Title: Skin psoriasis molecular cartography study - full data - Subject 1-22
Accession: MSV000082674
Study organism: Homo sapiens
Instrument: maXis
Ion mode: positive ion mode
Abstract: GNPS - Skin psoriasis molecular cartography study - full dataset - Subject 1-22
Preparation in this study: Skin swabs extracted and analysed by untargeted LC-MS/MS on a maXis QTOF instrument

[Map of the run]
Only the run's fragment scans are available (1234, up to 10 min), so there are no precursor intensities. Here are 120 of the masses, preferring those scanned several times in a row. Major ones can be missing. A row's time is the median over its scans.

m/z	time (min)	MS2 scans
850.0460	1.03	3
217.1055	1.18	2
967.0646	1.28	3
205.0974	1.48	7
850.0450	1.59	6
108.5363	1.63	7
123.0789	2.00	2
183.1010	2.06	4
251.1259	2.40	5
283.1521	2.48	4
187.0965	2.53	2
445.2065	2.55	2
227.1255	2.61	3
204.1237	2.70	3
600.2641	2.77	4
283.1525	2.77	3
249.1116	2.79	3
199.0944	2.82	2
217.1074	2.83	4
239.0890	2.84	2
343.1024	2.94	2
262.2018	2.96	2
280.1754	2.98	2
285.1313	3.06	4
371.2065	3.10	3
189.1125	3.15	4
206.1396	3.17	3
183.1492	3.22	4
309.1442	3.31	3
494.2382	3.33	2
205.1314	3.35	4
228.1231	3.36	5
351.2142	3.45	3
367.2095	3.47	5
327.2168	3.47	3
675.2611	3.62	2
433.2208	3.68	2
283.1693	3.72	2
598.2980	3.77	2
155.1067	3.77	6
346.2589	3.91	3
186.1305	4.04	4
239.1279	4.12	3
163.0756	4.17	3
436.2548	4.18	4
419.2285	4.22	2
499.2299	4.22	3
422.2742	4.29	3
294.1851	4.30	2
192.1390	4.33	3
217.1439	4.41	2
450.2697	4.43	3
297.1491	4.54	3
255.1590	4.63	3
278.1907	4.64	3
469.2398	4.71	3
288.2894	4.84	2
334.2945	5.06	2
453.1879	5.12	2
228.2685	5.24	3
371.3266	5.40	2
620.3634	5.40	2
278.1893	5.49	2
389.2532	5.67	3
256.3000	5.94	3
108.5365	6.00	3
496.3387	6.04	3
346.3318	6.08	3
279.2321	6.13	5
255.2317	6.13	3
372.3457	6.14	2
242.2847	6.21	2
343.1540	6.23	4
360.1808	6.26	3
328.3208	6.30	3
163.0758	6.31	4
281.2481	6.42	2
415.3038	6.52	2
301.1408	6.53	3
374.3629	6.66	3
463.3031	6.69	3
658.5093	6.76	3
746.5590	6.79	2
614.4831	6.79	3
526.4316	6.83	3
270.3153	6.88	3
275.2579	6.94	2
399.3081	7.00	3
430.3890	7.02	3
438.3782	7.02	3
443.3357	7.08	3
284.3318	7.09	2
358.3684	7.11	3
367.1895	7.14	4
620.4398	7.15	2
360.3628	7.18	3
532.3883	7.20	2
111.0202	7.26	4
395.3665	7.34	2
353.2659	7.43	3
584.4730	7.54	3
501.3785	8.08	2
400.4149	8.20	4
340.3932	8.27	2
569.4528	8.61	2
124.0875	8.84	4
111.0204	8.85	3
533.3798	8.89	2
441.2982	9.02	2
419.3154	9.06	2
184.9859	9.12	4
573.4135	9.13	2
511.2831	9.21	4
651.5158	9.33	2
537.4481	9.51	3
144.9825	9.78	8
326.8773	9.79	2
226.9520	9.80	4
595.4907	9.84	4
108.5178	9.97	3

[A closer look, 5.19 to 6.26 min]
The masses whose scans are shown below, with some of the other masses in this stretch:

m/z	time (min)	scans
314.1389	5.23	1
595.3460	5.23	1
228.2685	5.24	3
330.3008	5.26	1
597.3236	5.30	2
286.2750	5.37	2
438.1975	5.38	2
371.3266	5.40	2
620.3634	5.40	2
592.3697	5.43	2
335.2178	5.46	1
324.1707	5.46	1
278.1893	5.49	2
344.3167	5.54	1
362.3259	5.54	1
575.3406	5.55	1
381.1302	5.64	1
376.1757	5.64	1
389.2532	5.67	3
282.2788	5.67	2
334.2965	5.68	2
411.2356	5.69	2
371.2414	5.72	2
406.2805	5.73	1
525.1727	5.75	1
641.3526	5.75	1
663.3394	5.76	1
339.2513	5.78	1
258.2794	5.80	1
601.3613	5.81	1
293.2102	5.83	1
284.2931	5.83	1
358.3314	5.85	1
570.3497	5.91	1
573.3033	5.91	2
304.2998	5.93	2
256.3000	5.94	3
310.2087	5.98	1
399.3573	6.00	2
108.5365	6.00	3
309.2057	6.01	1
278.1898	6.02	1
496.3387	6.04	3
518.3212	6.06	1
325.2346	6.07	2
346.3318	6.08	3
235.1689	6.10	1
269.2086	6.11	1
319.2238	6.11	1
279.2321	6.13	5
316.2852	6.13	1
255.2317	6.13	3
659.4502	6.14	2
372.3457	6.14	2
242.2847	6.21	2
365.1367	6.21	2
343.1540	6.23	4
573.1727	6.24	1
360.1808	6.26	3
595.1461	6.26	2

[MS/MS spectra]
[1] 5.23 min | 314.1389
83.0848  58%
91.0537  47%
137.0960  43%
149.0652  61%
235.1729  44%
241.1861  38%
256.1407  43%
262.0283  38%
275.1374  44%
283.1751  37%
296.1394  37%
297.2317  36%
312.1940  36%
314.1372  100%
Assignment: Composition C18H20NO4+; not identified further. A better scan would help confirm this. Some main peaks are unassigned, so the spectrum may be mixed.

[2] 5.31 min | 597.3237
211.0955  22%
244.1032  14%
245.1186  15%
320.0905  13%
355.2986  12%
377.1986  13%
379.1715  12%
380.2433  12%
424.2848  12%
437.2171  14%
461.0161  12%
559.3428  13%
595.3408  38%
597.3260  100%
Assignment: Composition C29H50NaO11+; not identified further. A better scan would help confirm this.

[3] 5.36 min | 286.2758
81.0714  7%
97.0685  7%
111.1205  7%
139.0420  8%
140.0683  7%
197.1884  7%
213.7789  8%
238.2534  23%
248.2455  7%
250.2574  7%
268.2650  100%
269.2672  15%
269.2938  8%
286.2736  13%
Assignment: Ion C17H36NO2+, likely [M+H]+ of C17H35NO2; structure open.
Peak assignments:
286.2736 = C17H36NO2+ precursor
268.2650 = C17H34NO+ loss of H2O
238.2534 = C16H32N+ loss of CH4O2
197.1884 = C13H25O+ loss of C4H11NO

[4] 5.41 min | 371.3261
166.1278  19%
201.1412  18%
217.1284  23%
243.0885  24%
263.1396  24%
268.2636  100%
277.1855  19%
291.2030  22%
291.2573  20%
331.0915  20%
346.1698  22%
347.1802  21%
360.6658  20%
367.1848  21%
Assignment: Tentative composition C21H43N2O3+. Some main peaks are unassigned, so the spectrum may be mixed.

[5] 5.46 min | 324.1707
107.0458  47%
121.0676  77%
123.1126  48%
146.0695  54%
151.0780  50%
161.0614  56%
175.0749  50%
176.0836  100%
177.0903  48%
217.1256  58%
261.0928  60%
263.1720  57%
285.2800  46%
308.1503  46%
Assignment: Tentative composition C19H22N3O2+. Some main peaks are unassigned, so the spectrum may be mixed.

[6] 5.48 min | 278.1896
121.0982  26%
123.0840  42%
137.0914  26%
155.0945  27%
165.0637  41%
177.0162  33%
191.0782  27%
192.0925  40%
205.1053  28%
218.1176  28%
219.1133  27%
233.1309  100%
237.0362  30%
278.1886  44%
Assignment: Tentative composition C20H24N+. A better scan would help confirm this. Some main peaks are unassigned, so the spectrum may be mixed.

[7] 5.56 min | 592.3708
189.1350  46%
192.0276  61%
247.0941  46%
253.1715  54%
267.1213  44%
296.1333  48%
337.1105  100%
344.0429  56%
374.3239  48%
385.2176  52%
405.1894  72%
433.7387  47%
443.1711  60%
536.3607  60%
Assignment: Tentative composition C29H54NO11+. A better scan would help confirm this. Some main peaks are unassigned, so the spectrum may be mixed.

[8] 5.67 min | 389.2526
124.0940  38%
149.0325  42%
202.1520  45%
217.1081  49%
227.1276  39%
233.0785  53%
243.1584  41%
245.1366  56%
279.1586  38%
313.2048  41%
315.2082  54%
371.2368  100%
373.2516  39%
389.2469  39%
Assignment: Composition C20H37O7+; not identified further. A better scan would help confirm this. Some main peaks are unassigned, so the spectrum may be mixed.

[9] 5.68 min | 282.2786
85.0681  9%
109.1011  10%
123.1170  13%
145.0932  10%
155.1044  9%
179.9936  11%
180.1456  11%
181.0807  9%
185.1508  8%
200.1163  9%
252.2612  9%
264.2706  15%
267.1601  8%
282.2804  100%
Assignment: Composition C18H36NO+; not identified further.

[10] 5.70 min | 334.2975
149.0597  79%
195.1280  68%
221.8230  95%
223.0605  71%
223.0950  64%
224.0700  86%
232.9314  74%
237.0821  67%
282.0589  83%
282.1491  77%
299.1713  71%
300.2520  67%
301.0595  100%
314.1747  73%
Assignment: Tentative composition C18H40NO4+. A better scan would help confirm this. Some main peaks are unassigned, so the spectrum may be mixed.

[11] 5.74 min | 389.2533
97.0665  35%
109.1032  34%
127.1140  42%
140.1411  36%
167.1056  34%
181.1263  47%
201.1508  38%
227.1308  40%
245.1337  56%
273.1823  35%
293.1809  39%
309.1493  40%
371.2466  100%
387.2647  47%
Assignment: Composition C20H37O7+; not identified further. A better scan would help confirm this. Some main peaks are unassigned, so the spectrum may be mixed.

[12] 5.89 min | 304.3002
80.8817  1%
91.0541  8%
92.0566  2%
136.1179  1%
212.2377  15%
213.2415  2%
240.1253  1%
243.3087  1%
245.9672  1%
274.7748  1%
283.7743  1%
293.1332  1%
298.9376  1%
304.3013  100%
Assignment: Composition C21H38N+; not identified further. A better scan would help confirm this.
Peak assignments:
304.3013 = C21H38N+ precursor
212.2377 = C14H30N+ loss of C7H8
91.0541 = C7H7+

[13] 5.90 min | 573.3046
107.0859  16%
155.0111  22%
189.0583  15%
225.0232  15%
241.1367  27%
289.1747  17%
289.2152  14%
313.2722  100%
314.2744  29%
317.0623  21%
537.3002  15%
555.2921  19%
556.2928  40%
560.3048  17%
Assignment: Tentative composition C25H50O12P+.
Peak assignments:
555.2921 = C25H48O11P+ loss of H2O
317.0623 = C9H18O10P+
313.2722 = C19H37O3+
289.2152 = C19H29O2+
225.0232 = C6H9O9+
155.0111 = C3H8O5P+
107.0859 = C8H11+

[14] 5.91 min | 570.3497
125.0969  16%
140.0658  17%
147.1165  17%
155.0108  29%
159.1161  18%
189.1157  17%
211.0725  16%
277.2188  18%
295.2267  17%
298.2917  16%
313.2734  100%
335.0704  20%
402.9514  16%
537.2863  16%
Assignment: Fragments with one fitting formula: 147.1165 C11H15+, 125.0969 C8H13O+.

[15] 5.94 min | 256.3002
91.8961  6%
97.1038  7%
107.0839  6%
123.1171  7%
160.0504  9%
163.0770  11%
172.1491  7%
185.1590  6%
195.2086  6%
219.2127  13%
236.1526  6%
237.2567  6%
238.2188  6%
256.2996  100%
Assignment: Tentative composition C17H38N+. A better scan would help confirm this.

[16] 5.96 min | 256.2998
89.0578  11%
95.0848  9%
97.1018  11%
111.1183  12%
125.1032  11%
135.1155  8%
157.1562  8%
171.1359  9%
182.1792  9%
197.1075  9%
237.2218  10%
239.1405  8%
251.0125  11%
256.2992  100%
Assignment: Tentative composition C17H38N+. A better scan would help confirm this.

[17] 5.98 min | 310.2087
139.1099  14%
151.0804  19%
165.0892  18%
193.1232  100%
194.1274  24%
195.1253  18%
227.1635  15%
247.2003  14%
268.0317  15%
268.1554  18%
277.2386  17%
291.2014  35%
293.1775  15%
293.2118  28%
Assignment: Tentative composition C18H29O4+. What was isolated is the M+1 isotope of that ion.

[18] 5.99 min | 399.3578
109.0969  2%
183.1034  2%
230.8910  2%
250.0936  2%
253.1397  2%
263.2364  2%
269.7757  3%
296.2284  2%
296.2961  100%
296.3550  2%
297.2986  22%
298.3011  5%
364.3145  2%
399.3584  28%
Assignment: Likely pendecamaine, CCCCCCCCCCCCCCCC(=O)NCCC[N+](C)(C)CC(=O)[O-] or a close isomer (C23H46N2O3, [M+H]+). A better scan would help confirm this.
Peak assignments:
399.3584 = C23H47N2O3+ precursor
296.2961 = C19H38NO+

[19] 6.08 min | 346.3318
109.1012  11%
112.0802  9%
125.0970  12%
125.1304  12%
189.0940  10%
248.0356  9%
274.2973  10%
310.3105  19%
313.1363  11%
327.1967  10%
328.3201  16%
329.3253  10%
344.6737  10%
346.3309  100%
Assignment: Tentative composition C20H44NO3+.

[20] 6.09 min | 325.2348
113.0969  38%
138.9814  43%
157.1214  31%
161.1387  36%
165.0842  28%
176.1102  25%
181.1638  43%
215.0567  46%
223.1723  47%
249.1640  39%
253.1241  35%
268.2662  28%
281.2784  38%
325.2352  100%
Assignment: Composition C17H34NaO4+; not identified further. This ion alone may not settle the call. Some main peaks are unassigned, so the spectrum may be mixed.

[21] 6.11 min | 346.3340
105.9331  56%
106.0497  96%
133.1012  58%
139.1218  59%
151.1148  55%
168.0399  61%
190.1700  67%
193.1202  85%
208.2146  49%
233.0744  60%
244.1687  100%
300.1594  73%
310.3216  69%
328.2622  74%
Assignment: Tentative composition C20H44NO3+. A better scan would help confirm this. Some main peaks are unassigned, so the spectrum may be mixed.

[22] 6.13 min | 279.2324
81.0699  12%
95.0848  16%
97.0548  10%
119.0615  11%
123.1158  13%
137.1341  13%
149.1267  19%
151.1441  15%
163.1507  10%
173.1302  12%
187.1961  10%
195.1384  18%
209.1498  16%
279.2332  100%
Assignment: Composition C18H31O2+; not identified further.

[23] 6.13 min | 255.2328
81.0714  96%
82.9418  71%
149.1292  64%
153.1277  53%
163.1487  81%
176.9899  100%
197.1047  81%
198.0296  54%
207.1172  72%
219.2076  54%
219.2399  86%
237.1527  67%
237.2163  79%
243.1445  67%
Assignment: Composition C16H31O2+; not identified further. A better scan would help confirm this. Some main peaks are unassigned, so the spectrum may be mixed.

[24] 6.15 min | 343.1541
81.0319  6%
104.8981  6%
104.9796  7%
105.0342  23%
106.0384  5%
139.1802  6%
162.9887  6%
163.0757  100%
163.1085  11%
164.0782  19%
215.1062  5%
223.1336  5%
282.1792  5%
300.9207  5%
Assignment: [M+H]+ of C20H22O5; a weak lead is Di(propylene glycol) dibenzoate, CC(COCC(C)OC(=O)c1ccccc1)OC(=O)c1ccccc1 or something close to it. A better scan would help confirm this.
Peak assignments:
223.1336 = C13H19O3+
215.1062 = C14H15O2+
163.0757 = C10H11O2+
105.0342 = C7H5O+
Structure candidates for C20H22O5 [M+H]+, most likely first:
Di(propylene glycol) dibenzoate, CC(COCC(C)OC(=O)c1ccccc1)OC(=O)c1ccccc1: 0.33
2-(2-benzoyloxypropoxy)propyl benzoate, CC(COC(=O)c1ccccc1)OCC(C)OC(=O)c1ccccc1: 0.15
3-(3-benzoyloxypropoxy)propyl benzoate, O=C(OCCCOCCCOC(=O)c1ccccc1)c1ccccc1: 0.08
3-(2-benzoyloxypropoxy)propyl benzoate, CC(COCCCOC(=O)c1ccccc1)OC(=O)c1ccccc1: 0.04
not listed: 0.40

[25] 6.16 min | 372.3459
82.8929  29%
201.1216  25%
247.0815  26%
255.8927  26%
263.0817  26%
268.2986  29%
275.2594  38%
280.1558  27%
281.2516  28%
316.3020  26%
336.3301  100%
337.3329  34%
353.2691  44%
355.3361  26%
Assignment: Tentative composition C22H46NO3+. Some main peaks are unassigned, so the spectrum may be mixed.

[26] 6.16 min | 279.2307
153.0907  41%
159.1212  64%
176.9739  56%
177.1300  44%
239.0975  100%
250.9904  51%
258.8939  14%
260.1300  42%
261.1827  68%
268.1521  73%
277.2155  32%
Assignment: Tentative composition C18H31O2+. A better scan would help confirm this. Some main peaks are unassigned, so the spectrum may be mixed.

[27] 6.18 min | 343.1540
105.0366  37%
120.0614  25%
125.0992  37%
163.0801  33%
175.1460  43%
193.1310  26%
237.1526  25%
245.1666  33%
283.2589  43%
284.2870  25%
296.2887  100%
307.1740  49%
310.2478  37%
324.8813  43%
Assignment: Composition C20H23O5+; not identified further. A better scan would help confirm this. Some main peaks are unassigned, so the spectrum may be mixed.

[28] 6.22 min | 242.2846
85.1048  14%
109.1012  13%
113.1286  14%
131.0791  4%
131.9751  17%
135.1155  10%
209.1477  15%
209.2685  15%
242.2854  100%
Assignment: Tentative composition C16H36N+.

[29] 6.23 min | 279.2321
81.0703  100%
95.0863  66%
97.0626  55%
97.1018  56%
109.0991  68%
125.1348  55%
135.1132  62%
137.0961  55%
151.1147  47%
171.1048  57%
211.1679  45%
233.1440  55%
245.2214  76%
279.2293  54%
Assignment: Composition C18H31O2+; not identified further. Some main peaks are unassigned, so the spectrum may be mixed.

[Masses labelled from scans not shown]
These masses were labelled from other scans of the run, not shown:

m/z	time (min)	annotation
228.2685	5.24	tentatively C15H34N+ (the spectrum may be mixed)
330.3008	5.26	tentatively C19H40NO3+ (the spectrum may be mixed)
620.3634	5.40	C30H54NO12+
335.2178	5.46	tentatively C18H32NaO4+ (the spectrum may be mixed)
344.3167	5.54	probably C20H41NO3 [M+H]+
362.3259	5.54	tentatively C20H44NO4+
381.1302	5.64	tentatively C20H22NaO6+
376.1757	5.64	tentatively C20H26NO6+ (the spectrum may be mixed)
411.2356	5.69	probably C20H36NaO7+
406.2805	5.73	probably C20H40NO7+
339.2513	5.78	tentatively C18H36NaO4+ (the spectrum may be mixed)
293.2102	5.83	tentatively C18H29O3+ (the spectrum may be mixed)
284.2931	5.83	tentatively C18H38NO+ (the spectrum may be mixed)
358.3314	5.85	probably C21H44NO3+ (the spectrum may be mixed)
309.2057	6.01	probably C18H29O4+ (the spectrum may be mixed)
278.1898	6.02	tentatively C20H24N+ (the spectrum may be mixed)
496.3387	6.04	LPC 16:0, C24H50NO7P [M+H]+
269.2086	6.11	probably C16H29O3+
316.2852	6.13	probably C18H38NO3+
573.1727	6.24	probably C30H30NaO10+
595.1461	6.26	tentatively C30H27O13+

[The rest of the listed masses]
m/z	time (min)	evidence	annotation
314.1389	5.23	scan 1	probably C18H20NO4+ (the spectrum may be mixed)
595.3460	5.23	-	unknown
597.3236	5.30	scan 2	probably C29H50NaO11+
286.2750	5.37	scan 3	probably C17H35NO2 [M+H]+
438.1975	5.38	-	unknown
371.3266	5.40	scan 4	tentatively C21H43N2O3+ (the spectrum may be mixed)
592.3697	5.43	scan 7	tentatively C29H54NO11+ (the spectrum may be mixed)
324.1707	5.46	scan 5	tentatively C19H22N3O2+ (the spectrum may be mixed)
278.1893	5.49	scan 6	tentatively C20H24N+ (the spectrum may be mixed)
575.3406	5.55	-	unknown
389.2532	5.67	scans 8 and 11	probably C20H37O7+ (the spectrum may be mixed)
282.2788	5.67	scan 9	probably C18H36NO+
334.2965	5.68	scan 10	tentatively C18H40NO4+ (the spectrum may be mixed)
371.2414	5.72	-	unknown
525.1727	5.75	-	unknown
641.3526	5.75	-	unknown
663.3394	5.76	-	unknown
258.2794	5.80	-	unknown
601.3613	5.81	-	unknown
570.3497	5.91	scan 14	unknown
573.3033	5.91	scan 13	tentatively C25H50O12P+
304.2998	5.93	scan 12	probably C21H38N+
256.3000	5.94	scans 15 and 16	tentatively C17H38N+
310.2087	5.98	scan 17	perhaps an isotope peak of C18H29O4+
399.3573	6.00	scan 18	likely pendecamaine or an isomer, C23H46N2O3 [M+H]+, usually a lab contaminant
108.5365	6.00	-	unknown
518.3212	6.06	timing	probably [M+Na]+ of the molecule that gives 496.3387 (LPC 16:0)
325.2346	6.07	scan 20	probably C17H34NaO4+ (the spectrum may be mixed)
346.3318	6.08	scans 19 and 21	tentatively C20H44NO3+
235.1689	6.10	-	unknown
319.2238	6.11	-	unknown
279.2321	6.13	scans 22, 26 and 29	probably C18H31O2+
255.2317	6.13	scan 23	probably C16H31O2+ (the spectrum may be mixed)
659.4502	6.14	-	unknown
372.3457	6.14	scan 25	tentatively C22H46NO3+ (the spectrum may be mixed)
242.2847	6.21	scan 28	tentatively C16H36N+
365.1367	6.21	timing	probably [M+Na]+ of the molecule that gives 343.1540 (tentatively Di(propylene glycol) dibenzoate or an isomer), usually a lab contaminant
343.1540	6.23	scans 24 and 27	tentatively Di(propylene glycol) dibenzoate or an isomer, C20H22O5 [M+H]+, usually a lab contaminant
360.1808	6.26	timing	probably [M+NH4]+ of the molecule that gives 343.1540 (tentatively Di(propylene glycol) dibenzoate or an isomer), usually a lab contaminant

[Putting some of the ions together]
- At 6.04 min, 2 masses probably come from one molecule, LPC 16:0 (C24H50NO7P): 496.3387 [M+H]+ and 518.3212 [M+Na]+.
- At 6.23 min, 3 masses probably come from one molecule, tentatively Di(propylene glycol) dibenzoate or an isomer (C20H22O5), usually a lab contaminant: 343.1540 [M+H]+, 365.1367 [M+Na]+ and 360.1808 [M+NH4]+.